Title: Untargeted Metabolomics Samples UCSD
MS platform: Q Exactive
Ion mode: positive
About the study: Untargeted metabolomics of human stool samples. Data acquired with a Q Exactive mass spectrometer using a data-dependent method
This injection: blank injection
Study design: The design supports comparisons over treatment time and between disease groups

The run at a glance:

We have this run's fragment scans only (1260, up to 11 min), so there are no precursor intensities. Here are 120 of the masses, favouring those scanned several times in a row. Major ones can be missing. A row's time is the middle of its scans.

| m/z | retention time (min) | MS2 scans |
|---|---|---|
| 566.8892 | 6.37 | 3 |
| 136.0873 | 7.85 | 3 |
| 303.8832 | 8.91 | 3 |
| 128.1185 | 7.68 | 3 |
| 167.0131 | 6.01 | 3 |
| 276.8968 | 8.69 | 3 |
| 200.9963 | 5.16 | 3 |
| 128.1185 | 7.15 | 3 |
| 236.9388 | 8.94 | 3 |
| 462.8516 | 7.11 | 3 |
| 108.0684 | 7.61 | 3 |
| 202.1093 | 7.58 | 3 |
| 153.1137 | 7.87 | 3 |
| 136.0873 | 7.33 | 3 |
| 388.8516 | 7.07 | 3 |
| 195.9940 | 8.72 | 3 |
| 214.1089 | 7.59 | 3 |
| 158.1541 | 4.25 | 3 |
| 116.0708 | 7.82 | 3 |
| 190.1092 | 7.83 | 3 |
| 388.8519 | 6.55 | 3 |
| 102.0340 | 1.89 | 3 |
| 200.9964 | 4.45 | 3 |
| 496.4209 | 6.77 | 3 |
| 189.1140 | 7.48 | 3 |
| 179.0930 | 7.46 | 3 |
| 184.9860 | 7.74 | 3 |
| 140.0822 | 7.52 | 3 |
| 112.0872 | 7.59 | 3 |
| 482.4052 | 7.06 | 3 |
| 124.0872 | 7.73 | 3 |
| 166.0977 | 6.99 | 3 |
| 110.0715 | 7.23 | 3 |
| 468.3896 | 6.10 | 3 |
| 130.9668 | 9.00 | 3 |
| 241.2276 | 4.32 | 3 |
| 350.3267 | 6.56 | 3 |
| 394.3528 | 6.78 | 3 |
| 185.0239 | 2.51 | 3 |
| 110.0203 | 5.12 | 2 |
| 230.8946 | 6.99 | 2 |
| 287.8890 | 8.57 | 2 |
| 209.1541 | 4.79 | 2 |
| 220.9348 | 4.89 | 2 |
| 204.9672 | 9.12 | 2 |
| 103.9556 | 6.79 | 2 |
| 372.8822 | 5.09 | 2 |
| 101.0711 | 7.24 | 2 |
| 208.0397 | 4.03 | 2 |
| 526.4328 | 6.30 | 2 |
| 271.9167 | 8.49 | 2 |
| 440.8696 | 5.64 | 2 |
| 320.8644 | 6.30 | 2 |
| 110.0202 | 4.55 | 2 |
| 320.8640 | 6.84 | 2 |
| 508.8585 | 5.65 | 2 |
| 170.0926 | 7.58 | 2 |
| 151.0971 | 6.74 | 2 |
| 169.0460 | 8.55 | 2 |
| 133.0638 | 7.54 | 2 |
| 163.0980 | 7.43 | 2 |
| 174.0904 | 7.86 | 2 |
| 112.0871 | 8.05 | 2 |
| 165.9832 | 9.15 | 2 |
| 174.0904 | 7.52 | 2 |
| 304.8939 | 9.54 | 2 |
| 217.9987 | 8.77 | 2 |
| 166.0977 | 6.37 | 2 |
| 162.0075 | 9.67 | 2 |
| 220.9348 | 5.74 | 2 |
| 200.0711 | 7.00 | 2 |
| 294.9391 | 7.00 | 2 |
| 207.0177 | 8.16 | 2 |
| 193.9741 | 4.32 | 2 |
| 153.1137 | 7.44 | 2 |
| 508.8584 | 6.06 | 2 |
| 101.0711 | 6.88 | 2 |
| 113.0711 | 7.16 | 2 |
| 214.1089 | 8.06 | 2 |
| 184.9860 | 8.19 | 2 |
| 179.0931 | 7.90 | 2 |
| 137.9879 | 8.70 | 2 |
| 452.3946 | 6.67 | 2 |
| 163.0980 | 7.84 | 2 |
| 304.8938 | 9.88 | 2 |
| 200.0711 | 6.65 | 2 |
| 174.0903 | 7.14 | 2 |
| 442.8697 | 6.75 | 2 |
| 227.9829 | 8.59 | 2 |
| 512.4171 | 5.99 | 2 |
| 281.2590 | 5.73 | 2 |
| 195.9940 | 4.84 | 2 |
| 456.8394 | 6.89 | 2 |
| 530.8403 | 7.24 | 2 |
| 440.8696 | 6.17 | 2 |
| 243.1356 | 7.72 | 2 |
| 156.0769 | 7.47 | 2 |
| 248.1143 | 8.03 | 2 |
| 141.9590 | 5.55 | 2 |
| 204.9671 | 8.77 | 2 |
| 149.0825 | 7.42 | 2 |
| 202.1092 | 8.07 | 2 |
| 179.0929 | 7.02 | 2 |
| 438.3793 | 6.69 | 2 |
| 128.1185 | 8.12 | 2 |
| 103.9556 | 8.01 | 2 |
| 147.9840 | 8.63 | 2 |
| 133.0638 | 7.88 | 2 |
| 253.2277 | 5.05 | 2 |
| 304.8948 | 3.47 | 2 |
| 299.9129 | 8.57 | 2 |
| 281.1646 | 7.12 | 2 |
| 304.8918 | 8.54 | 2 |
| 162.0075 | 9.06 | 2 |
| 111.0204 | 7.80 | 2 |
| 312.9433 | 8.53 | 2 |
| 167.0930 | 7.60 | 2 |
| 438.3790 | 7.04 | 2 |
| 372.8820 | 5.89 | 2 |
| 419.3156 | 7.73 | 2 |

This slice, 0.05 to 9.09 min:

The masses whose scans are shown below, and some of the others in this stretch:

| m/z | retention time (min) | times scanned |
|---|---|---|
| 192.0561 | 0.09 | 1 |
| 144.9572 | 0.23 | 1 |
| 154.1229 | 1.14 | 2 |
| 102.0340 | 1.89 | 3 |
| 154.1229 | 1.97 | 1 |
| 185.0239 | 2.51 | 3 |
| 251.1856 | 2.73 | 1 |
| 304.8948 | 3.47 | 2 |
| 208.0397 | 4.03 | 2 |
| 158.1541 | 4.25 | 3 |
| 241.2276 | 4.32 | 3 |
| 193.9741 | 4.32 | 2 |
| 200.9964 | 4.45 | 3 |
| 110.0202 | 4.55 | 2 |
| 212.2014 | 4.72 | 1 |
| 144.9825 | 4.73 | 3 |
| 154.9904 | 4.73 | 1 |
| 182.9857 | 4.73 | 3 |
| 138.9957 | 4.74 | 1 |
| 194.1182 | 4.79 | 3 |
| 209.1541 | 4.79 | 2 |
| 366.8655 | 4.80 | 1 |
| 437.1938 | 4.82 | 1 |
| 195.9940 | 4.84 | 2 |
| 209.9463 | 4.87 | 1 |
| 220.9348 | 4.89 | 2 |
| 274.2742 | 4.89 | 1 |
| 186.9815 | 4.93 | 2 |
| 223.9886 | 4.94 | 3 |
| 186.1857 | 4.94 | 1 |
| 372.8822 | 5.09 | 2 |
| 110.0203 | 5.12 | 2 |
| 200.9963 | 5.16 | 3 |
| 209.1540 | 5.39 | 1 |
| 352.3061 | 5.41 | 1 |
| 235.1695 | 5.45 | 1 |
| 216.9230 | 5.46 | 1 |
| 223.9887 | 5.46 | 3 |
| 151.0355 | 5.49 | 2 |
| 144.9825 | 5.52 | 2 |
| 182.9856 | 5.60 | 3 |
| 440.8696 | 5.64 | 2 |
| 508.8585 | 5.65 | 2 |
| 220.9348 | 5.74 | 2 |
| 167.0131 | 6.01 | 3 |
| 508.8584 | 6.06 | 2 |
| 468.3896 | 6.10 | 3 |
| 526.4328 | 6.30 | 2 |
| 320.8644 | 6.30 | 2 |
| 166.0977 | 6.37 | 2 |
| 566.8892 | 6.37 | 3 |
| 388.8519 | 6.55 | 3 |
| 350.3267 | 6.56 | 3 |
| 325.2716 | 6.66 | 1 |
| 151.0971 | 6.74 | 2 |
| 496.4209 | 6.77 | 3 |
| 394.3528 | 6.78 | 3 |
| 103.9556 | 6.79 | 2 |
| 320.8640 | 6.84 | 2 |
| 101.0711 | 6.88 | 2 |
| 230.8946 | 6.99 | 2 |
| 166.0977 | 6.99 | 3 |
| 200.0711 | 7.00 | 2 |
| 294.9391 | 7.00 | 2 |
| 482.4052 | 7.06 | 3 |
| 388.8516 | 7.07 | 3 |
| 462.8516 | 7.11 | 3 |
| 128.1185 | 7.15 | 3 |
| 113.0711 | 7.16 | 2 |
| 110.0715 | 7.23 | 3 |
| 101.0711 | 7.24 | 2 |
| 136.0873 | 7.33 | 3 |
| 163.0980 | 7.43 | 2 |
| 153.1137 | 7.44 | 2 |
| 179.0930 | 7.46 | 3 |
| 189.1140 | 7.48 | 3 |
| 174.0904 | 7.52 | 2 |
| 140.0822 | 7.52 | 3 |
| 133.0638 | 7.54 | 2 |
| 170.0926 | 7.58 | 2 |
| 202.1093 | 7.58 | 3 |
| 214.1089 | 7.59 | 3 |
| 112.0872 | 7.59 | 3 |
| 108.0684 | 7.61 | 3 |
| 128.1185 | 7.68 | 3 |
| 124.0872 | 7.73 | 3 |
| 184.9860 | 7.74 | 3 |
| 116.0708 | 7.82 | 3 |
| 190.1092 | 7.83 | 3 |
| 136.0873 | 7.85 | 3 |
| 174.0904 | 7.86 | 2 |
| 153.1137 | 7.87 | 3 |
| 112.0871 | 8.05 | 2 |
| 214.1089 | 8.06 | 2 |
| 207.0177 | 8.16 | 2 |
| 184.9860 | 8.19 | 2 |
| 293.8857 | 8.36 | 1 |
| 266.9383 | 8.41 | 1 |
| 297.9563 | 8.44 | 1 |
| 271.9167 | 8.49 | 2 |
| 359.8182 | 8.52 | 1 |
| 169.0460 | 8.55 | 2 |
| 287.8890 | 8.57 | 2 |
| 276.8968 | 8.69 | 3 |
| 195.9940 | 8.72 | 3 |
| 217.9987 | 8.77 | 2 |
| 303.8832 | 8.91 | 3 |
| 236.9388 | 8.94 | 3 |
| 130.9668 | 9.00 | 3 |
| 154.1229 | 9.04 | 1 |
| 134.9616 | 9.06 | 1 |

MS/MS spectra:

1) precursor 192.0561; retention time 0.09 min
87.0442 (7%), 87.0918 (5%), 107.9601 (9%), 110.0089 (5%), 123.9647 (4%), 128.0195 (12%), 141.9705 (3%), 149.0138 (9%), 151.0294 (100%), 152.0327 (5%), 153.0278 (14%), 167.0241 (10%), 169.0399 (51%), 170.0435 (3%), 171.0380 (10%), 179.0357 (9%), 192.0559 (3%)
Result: No formula scored well. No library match.

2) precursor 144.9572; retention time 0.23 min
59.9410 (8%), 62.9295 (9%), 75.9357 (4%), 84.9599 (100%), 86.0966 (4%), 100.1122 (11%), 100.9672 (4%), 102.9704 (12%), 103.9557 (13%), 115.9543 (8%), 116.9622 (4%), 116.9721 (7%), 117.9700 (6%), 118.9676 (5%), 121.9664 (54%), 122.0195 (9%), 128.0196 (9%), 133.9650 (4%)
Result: Reads as inorganic or metal-containing ion.

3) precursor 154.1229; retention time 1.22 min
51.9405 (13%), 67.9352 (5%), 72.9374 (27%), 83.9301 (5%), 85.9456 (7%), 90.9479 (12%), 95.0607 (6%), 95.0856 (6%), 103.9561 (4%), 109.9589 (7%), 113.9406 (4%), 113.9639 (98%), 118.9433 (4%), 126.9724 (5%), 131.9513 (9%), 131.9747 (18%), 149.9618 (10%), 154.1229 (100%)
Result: Reads as inorganic or metal-containing ion.

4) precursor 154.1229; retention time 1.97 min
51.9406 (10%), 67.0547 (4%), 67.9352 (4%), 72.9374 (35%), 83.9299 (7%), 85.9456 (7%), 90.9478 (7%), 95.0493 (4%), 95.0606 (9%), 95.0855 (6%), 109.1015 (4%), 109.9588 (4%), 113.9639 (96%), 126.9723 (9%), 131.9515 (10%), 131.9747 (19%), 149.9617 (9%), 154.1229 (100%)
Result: Reads as inorganic or metal-containing ion.

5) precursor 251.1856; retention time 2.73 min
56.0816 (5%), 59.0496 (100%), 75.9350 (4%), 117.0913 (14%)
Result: Likely Tetrapropylene glycol, CC(O)COC(C)COC(C)COC(C)CO (C12H26O5, [M+H]+). Class: Organooxygen compounds.
Structure candidates for C12H26O5 [M+H]+, most likely first: Tetrapropylene glycol, CC(O)COC(C)COC(C)COC(C)CO (71%); something else (29%)
Fragment ions: 59.0496 C3H7O+ (loss of C9H20O4); 117.0913 C6H13O2+ (loss of C6H14O3)

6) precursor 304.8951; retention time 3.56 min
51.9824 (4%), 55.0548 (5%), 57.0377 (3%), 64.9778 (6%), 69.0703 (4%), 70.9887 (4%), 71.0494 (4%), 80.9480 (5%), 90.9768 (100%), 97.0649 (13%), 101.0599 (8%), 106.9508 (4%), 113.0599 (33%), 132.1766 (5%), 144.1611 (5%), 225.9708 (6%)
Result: Reads as inorganic or metal-containing ion.

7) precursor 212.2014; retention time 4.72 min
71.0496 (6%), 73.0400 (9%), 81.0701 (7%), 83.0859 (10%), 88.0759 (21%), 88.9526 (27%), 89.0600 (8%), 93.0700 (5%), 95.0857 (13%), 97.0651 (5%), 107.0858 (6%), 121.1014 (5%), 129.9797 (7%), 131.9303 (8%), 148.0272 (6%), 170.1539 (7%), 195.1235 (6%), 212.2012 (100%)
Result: C13H26NO+; most likely C13H25NO as [M+H]+. No structure assigned. This scan alone may not settle the call.
Structure candidates for C13H25NO [M+H]+, most likely first: N-Ethyl-4-menthane-3-carboxamide, CCNC(=O)C1CC(C)CCC1C(C)C (23%); 2-methyl-N-(4-propan-2-ylcyclohexyl)propanamide, CC(C)C(=O)NC1CCC(C(C)C)CC1 (3%); something else (74%)
Fragment ions: 71.0496 C4H7O+ (loss of C9H19N); 81.0701 C6H9+ (loss of C7H17NO); 83.0859 C6H11+ (loss of C7H15NO); 88.0759 C4H10NO+ (loss of C9H16); 93.0700 C7H9+; 95.0857 C7H11+ (loss of C6H15NO); 97.0651 C6H9O+ (loss of C7H17N); 107.0858 C8H11+; 170.1539 C10H20NO+ (loss of C3H6); 212.2012 C13H26NO+ (precursor)

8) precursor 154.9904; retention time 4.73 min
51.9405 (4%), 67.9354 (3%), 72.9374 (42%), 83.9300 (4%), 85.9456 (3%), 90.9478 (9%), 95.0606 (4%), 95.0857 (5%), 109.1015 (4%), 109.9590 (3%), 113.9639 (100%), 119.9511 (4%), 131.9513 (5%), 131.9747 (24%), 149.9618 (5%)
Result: Reads as inorganic or metal-containing ion.

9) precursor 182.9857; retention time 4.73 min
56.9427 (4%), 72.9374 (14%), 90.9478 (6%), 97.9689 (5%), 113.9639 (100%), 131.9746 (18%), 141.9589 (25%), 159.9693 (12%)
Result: Reads as inorganic or metal-containing ion.

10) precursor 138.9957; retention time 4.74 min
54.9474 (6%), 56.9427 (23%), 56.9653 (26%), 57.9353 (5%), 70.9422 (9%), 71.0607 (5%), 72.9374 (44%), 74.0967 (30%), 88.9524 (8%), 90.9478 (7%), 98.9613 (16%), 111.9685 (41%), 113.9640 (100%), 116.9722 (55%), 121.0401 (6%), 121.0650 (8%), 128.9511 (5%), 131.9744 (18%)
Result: Reads as inorganic or metal-containing ion.

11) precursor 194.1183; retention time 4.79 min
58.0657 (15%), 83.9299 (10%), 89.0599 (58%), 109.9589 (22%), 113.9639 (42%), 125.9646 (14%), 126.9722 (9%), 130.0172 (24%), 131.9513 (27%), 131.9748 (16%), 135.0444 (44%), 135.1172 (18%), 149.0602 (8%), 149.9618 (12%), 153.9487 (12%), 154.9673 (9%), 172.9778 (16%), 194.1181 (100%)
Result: Ion formula C11H16NO2+; adduct and structure open. This scan alone may not settle the call.

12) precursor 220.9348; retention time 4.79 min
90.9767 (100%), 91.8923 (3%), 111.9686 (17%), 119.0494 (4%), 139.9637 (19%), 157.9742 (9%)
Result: Reads as inorganic or metal-containing ion.

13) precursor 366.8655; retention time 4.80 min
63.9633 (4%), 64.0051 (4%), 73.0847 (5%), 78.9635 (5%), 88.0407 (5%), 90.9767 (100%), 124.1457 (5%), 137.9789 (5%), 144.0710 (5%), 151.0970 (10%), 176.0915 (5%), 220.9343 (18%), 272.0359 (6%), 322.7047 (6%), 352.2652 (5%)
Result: Reads as inorganic or metal-containing ion.

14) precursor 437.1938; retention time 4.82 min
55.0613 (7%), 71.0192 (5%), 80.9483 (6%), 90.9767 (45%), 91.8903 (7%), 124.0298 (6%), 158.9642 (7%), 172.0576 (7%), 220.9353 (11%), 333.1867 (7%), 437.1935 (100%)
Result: C24H30NaO6+; most likely C24H30O6 as [M+Na]+. No structure assigned.

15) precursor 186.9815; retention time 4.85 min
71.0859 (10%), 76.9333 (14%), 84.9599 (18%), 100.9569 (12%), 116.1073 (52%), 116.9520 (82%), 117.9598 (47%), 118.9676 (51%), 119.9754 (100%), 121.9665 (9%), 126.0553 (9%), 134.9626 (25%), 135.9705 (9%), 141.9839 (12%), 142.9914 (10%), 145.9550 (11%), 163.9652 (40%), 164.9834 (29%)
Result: Reads as inorganic or metal-containing ion.

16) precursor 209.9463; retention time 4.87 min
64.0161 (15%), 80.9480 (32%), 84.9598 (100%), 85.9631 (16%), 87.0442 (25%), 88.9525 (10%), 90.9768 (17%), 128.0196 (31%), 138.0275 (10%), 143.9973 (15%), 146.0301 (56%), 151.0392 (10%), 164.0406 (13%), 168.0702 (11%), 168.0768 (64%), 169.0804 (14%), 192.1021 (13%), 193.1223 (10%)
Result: No formula scored well. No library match.

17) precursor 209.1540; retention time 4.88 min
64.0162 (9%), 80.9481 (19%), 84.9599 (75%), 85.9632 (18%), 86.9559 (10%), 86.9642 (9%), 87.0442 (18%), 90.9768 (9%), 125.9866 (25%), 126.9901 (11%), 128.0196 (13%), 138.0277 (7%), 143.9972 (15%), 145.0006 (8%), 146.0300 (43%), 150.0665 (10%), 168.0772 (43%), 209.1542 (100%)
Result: Ion formula probably C13H21O2+. The call may need more than this one scan. Some main peaks are unassigned, so the spectrum may be mixed.

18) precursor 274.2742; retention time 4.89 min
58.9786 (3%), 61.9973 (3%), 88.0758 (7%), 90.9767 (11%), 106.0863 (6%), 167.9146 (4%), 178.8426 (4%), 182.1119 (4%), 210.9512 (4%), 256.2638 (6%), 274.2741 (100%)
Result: Ion formula C16H36NO2+; adduct and structure open.

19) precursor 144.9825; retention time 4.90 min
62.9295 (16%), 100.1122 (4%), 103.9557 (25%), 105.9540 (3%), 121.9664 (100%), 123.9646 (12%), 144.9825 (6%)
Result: Reads as inorganic or metal-containing ion.

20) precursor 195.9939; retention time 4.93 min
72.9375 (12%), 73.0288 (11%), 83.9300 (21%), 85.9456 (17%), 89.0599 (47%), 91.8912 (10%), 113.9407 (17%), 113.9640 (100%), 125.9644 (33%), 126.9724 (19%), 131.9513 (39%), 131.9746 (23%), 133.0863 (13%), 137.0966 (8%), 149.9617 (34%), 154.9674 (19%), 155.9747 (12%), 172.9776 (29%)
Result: Reads as inorganic or metal-containing ion.

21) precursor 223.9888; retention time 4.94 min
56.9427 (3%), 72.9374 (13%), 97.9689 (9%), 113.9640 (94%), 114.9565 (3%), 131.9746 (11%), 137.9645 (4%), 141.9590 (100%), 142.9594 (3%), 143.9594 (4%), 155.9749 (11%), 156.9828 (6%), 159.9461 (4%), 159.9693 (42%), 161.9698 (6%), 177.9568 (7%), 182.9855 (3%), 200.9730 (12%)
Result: Reads as inorganic or metal-containing ion.

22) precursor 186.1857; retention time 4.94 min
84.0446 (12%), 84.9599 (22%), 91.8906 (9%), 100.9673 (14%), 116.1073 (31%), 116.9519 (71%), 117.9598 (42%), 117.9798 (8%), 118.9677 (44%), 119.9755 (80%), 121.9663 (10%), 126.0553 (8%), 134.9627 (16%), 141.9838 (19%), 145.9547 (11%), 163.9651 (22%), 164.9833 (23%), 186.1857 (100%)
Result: C11H24NO+; most likely C11H23NO as [M+H]+. No structure assigned. Some main peaks are unassigned, so the spectrum may be mixed.

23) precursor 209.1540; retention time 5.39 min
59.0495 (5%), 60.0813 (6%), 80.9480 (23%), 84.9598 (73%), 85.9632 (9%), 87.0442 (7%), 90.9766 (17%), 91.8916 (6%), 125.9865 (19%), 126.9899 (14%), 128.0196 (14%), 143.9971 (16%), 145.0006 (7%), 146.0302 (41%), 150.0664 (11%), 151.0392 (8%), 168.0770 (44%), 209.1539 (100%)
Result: Ion formula probably C13H21O2+. May be an in-source fragment. Some main peaks are unassigned, so the spectrum may be mixed.

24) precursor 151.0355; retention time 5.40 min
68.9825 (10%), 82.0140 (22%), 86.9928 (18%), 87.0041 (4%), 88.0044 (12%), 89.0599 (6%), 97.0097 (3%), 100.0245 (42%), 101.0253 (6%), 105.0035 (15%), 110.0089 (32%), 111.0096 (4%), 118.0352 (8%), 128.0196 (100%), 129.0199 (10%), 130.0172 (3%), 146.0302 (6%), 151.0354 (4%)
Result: Reads as magnesium adduct ion (MgC5H7N2O2+).

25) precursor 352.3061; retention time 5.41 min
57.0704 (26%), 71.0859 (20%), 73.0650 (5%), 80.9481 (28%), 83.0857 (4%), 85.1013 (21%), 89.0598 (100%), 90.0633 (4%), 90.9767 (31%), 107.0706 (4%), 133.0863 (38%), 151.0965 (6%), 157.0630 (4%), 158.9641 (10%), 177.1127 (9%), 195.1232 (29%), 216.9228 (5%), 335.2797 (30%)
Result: [M+NH4]+ of C18H38O5; a weak lead is 2-[2-[2-(2-decoxyethoxy)ethoxy]ethoxy]ethanol, CCCCCCCCCCOCCOCCOCCOCCO or something close to it. Class: Organooxygen compounds.
Fragment ions: 57.0704 C4H9+; 71.0859 C5H11+; 73.0650 C4H9O+; 83.0857 C6H11+; 85.1013 C6H13+; 107.0706 C4H11O3+; 151.0965 C6H15O4+; 195.1232 C8H19O5+ (loss of C10H23N); 335.2797 C18H39O5+ (loss of NH3)

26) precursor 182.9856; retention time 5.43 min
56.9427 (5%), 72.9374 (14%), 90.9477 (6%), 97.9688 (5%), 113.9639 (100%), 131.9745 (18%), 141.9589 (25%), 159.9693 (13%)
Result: Reads as inorganic or metal-containing ion.

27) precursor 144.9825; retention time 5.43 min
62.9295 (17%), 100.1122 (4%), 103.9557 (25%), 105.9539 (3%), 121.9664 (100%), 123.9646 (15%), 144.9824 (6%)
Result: Reads as inorganic or metal-containing ion.

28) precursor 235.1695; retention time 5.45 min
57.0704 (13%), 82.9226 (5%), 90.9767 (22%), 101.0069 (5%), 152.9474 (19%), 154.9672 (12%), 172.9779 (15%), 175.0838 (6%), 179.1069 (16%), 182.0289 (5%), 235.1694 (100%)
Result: Ion formula probably C15H23O2+.

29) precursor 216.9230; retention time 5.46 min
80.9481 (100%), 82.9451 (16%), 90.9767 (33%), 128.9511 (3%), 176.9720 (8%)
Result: Reads as salt cluster ion (C2O2ClF3Na3+).

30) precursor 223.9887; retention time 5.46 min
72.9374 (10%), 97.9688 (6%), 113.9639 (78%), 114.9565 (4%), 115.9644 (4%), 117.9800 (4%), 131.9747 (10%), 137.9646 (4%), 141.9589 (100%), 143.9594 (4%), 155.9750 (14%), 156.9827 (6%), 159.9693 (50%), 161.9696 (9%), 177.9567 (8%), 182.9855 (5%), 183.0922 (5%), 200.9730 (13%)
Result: Reads as inorganic or metal-containing ion.

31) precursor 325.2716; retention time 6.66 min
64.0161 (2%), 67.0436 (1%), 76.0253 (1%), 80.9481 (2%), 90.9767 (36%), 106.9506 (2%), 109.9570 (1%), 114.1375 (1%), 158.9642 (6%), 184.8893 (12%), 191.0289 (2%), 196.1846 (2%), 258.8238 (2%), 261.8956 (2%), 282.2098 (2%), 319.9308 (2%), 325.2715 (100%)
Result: Ion formula probably C18H38NaO3+. Another ion of the same compound would help confirm this.

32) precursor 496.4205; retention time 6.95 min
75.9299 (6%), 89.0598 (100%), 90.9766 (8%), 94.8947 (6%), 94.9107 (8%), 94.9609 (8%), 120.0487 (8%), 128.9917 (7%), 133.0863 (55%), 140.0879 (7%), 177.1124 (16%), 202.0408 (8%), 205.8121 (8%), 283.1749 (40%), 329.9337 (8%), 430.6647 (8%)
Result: C26H58NO7+; most likely C26H54O7 as [M+NH4]+. No structure assigned.
Fragment ions: 283.1749 C12H27O7+

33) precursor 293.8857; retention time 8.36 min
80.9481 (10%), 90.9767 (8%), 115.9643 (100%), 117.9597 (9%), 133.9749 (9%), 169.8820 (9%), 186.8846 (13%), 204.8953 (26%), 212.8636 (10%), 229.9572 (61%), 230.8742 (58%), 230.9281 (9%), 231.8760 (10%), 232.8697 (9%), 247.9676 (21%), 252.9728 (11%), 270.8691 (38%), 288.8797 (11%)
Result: Reads as inorganic or metal-containing ion.

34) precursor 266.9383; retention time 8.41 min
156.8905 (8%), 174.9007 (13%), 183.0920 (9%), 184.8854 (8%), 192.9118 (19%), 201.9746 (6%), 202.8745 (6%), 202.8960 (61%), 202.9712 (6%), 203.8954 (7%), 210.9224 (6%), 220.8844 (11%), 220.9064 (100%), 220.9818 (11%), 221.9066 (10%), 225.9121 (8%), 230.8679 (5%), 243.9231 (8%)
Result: Reads as inorganic or metal-containing ion.

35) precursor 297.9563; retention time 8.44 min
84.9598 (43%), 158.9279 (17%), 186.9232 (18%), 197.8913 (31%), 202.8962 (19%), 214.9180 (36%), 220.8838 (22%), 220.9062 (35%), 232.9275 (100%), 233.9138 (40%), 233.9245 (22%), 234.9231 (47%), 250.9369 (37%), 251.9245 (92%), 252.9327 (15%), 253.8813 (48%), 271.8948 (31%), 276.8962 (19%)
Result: Reads as inorganic or metal-containing ion.

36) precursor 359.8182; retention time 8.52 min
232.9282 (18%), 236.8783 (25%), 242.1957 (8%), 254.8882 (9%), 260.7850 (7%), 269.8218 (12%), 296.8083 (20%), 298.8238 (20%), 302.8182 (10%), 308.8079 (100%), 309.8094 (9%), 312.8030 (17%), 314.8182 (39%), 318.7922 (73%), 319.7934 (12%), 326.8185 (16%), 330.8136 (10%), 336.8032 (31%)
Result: Reads as inorganic or metal-containing ion.

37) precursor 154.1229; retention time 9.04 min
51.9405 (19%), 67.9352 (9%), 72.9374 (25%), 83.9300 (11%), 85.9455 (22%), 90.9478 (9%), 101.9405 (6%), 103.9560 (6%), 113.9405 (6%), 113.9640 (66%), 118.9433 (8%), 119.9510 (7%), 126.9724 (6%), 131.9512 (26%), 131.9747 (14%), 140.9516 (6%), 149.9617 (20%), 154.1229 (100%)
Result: Reads as inorganic or metal-containing ion.

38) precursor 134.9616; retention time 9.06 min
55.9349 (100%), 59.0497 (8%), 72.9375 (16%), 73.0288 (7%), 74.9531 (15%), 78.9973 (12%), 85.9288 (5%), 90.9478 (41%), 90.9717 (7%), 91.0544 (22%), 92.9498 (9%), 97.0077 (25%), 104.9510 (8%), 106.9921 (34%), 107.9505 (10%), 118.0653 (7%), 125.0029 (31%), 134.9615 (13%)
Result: Reads as iron adduct ion (FeCH5NO3+).

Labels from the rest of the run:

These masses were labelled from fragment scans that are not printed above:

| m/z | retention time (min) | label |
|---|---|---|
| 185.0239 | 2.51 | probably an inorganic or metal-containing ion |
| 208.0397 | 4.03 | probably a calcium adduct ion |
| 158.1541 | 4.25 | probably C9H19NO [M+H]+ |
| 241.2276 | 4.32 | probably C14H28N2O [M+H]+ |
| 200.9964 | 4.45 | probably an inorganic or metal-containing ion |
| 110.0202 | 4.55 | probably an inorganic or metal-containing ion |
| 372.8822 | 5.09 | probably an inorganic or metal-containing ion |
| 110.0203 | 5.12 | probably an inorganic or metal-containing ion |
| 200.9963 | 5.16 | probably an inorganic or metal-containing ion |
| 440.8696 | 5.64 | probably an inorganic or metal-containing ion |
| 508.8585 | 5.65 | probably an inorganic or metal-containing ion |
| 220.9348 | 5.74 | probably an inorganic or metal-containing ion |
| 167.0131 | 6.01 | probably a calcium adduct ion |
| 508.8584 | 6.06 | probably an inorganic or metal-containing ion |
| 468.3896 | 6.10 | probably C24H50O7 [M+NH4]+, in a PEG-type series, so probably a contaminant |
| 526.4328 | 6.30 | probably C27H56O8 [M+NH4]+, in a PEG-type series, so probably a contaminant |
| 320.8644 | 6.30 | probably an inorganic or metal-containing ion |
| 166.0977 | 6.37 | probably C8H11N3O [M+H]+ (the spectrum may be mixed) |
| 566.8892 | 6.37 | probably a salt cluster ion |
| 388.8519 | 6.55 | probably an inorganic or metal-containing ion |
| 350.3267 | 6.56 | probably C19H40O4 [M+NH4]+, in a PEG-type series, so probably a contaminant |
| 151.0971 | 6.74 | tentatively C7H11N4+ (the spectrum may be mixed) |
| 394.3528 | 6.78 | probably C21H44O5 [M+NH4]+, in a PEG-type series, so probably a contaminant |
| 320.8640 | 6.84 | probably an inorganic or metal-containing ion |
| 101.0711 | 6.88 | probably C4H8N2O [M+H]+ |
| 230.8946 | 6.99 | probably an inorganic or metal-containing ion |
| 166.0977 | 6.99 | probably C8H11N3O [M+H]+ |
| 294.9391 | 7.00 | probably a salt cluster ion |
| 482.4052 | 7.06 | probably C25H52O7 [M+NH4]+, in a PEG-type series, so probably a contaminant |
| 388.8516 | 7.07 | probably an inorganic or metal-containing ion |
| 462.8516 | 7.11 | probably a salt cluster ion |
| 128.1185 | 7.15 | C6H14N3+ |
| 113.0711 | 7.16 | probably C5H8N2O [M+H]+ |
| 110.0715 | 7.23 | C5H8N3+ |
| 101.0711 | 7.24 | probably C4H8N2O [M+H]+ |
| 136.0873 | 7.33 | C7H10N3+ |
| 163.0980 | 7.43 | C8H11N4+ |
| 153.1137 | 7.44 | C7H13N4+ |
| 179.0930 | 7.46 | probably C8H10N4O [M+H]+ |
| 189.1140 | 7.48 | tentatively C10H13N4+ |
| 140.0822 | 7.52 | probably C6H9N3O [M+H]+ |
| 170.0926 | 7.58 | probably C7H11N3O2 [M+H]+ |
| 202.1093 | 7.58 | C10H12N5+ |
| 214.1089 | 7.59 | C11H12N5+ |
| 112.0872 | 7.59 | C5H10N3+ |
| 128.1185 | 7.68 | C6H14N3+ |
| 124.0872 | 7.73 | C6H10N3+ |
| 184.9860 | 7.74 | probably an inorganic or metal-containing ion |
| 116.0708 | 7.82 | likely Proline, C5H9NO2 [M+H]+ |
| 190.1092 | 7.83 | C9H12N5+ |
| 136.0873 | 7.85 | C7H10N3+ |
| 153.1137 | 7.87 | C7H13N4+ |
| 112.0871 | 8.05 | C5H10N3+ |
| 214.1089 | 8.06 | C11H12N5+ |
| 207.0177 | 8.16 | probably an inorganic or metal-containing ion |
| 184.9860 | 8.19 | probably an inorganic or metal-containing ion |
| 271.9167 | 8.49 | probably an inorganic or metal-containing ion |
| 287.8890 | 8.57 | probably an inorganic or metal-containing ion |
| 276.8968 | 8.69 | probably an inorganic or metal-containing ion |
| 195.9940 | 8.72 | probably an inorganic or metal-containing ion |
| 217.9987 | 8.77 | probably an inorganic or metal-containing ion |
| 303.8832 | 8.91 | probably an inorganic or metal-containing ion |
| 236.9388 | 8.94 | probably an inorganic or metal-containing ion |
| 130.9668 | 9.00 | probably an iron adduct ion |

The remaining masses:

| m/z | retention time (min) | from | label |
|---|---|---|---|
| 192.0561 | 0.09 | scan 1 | not assigned |
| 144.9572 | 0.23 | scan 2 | probably an inorganic or metal-containing ion |
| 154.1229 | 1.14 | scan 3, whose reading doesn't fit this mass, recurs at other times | not assigned (perhaps background, or a peak's tail) |
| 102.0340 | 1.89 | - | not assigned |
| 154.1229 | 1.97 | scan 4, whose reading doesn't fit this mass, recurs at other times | not assigned (perhaps background, or a peak's tail) |
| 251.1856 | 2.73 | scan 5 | likely Tetrapropylene glycol, C12H26O5 [M+H]+, usually a lab contaminant |
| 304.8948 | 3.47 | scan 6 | probably an inorganic or metal-containing ion |
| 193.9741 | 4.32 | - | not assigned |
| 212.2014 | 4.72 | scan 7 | probably C13H25NO [M+H]+ |
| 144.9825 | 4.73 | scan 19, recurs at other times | probably an inorganic or metal-containing ion (perhaps background, or a peak's tail) |
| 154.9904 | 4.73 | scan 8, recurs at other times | probably an inorganic or metal-containing ion (perhaps background, or a peak's tail) |
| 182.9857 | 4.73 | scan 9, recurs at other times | probably an inorganic or metal-containing ion (perhaps background, or a peak's tail) |
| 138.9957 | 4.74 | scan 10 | probably an inorganic or metal-containing ion |
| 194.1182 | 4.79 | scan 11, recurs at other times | probably C11H16NO2+ (perhaps background, or a peak's tail) |
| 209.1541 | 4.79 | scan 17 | tentatively C13H21O2+ (the spectrum may be mixed) |
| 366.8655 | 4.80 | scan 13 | probably an inorganic or metal-containing ion |
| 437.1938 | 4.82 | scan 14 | probably C24H30O6 [M+Na]+ |
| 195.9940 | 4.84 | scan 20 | probably an inorganic or metal-containing ion |
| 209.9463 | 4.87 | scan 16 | not assigned |
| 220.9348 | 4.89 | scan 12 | probably an inorganic or metal-containing ion |
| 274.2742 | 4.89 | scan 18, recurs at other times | probably C16H36NO2+ (perhaps background, or a peak's tail) |
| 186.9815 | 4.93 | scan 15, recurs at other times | probably an inorganic or metal-containing ion (perhaps background, or a peak's tail) |
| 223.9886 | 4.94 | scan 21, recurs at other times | probably an inorganic or metal-containing ion (perhaps background, or a peak's tail) |
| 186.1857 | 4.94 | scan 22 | probably C11H23NO [M+H]+ (the spectrum may be mixed) |
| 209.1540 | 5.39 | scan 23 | tentatively C13H21O2+ (the spectrum may be mixed) |
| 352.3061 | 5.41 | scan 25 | tentatively 2-[2-[2-(2-decoxyethoxy)ethoxy]ethoxy]ethanol or an isomer, C18H38O5 [M+NH4]+, usually a lab contaminant |
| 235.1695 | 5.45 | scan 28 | tentatively C15H23O2+ |
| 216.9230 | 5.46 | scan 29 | probably a salt cluster ion |
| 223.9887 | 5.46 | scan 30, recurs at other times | probably an inorganic or metal-containing ion (perhaps background, or a peak's tail) |
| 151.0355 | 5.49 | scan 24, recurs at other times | probably a magnesium adduct ion (perhaps background, or a peak's tail) |
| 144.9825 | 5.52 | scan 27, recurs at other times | probably an inorganic or metal-containing ion (perhaps background, or a peak's tail) |
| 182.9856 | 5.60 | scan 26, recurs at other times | probably an inorganic or metal-containing ion (perhaps background, or a peak's tail) |
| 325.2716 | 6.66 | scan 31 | tentatively C18H38NaO3+ |
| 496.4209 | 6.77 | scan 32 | probably C26H54O7 [M+NH4]+, in a PEG-type series, so probably a contaminant |
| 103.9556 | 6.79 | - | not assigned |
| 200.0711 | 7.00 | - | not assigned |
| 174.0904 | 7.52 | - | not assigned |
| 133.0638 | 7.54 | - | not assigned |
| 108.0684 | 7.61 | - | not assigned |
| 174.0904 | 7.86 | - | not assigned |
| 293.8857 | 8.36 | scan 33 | probably an inorganic or metal-containing ion |
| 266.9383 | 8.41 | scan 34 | probably an inorganic or metal-containing ion |
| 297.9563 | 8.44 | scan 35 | probably an inorganic or metal-containing ion |
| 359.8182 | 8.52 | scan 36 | probably an inorganic or metal-containing ion |
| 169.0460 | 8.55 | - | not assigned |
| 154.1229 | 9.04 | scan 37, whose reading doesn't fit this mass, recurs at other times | not assigned (perhaps background, or a peak's tail) |
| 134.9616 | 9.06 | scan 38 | probably an iron adduct ion |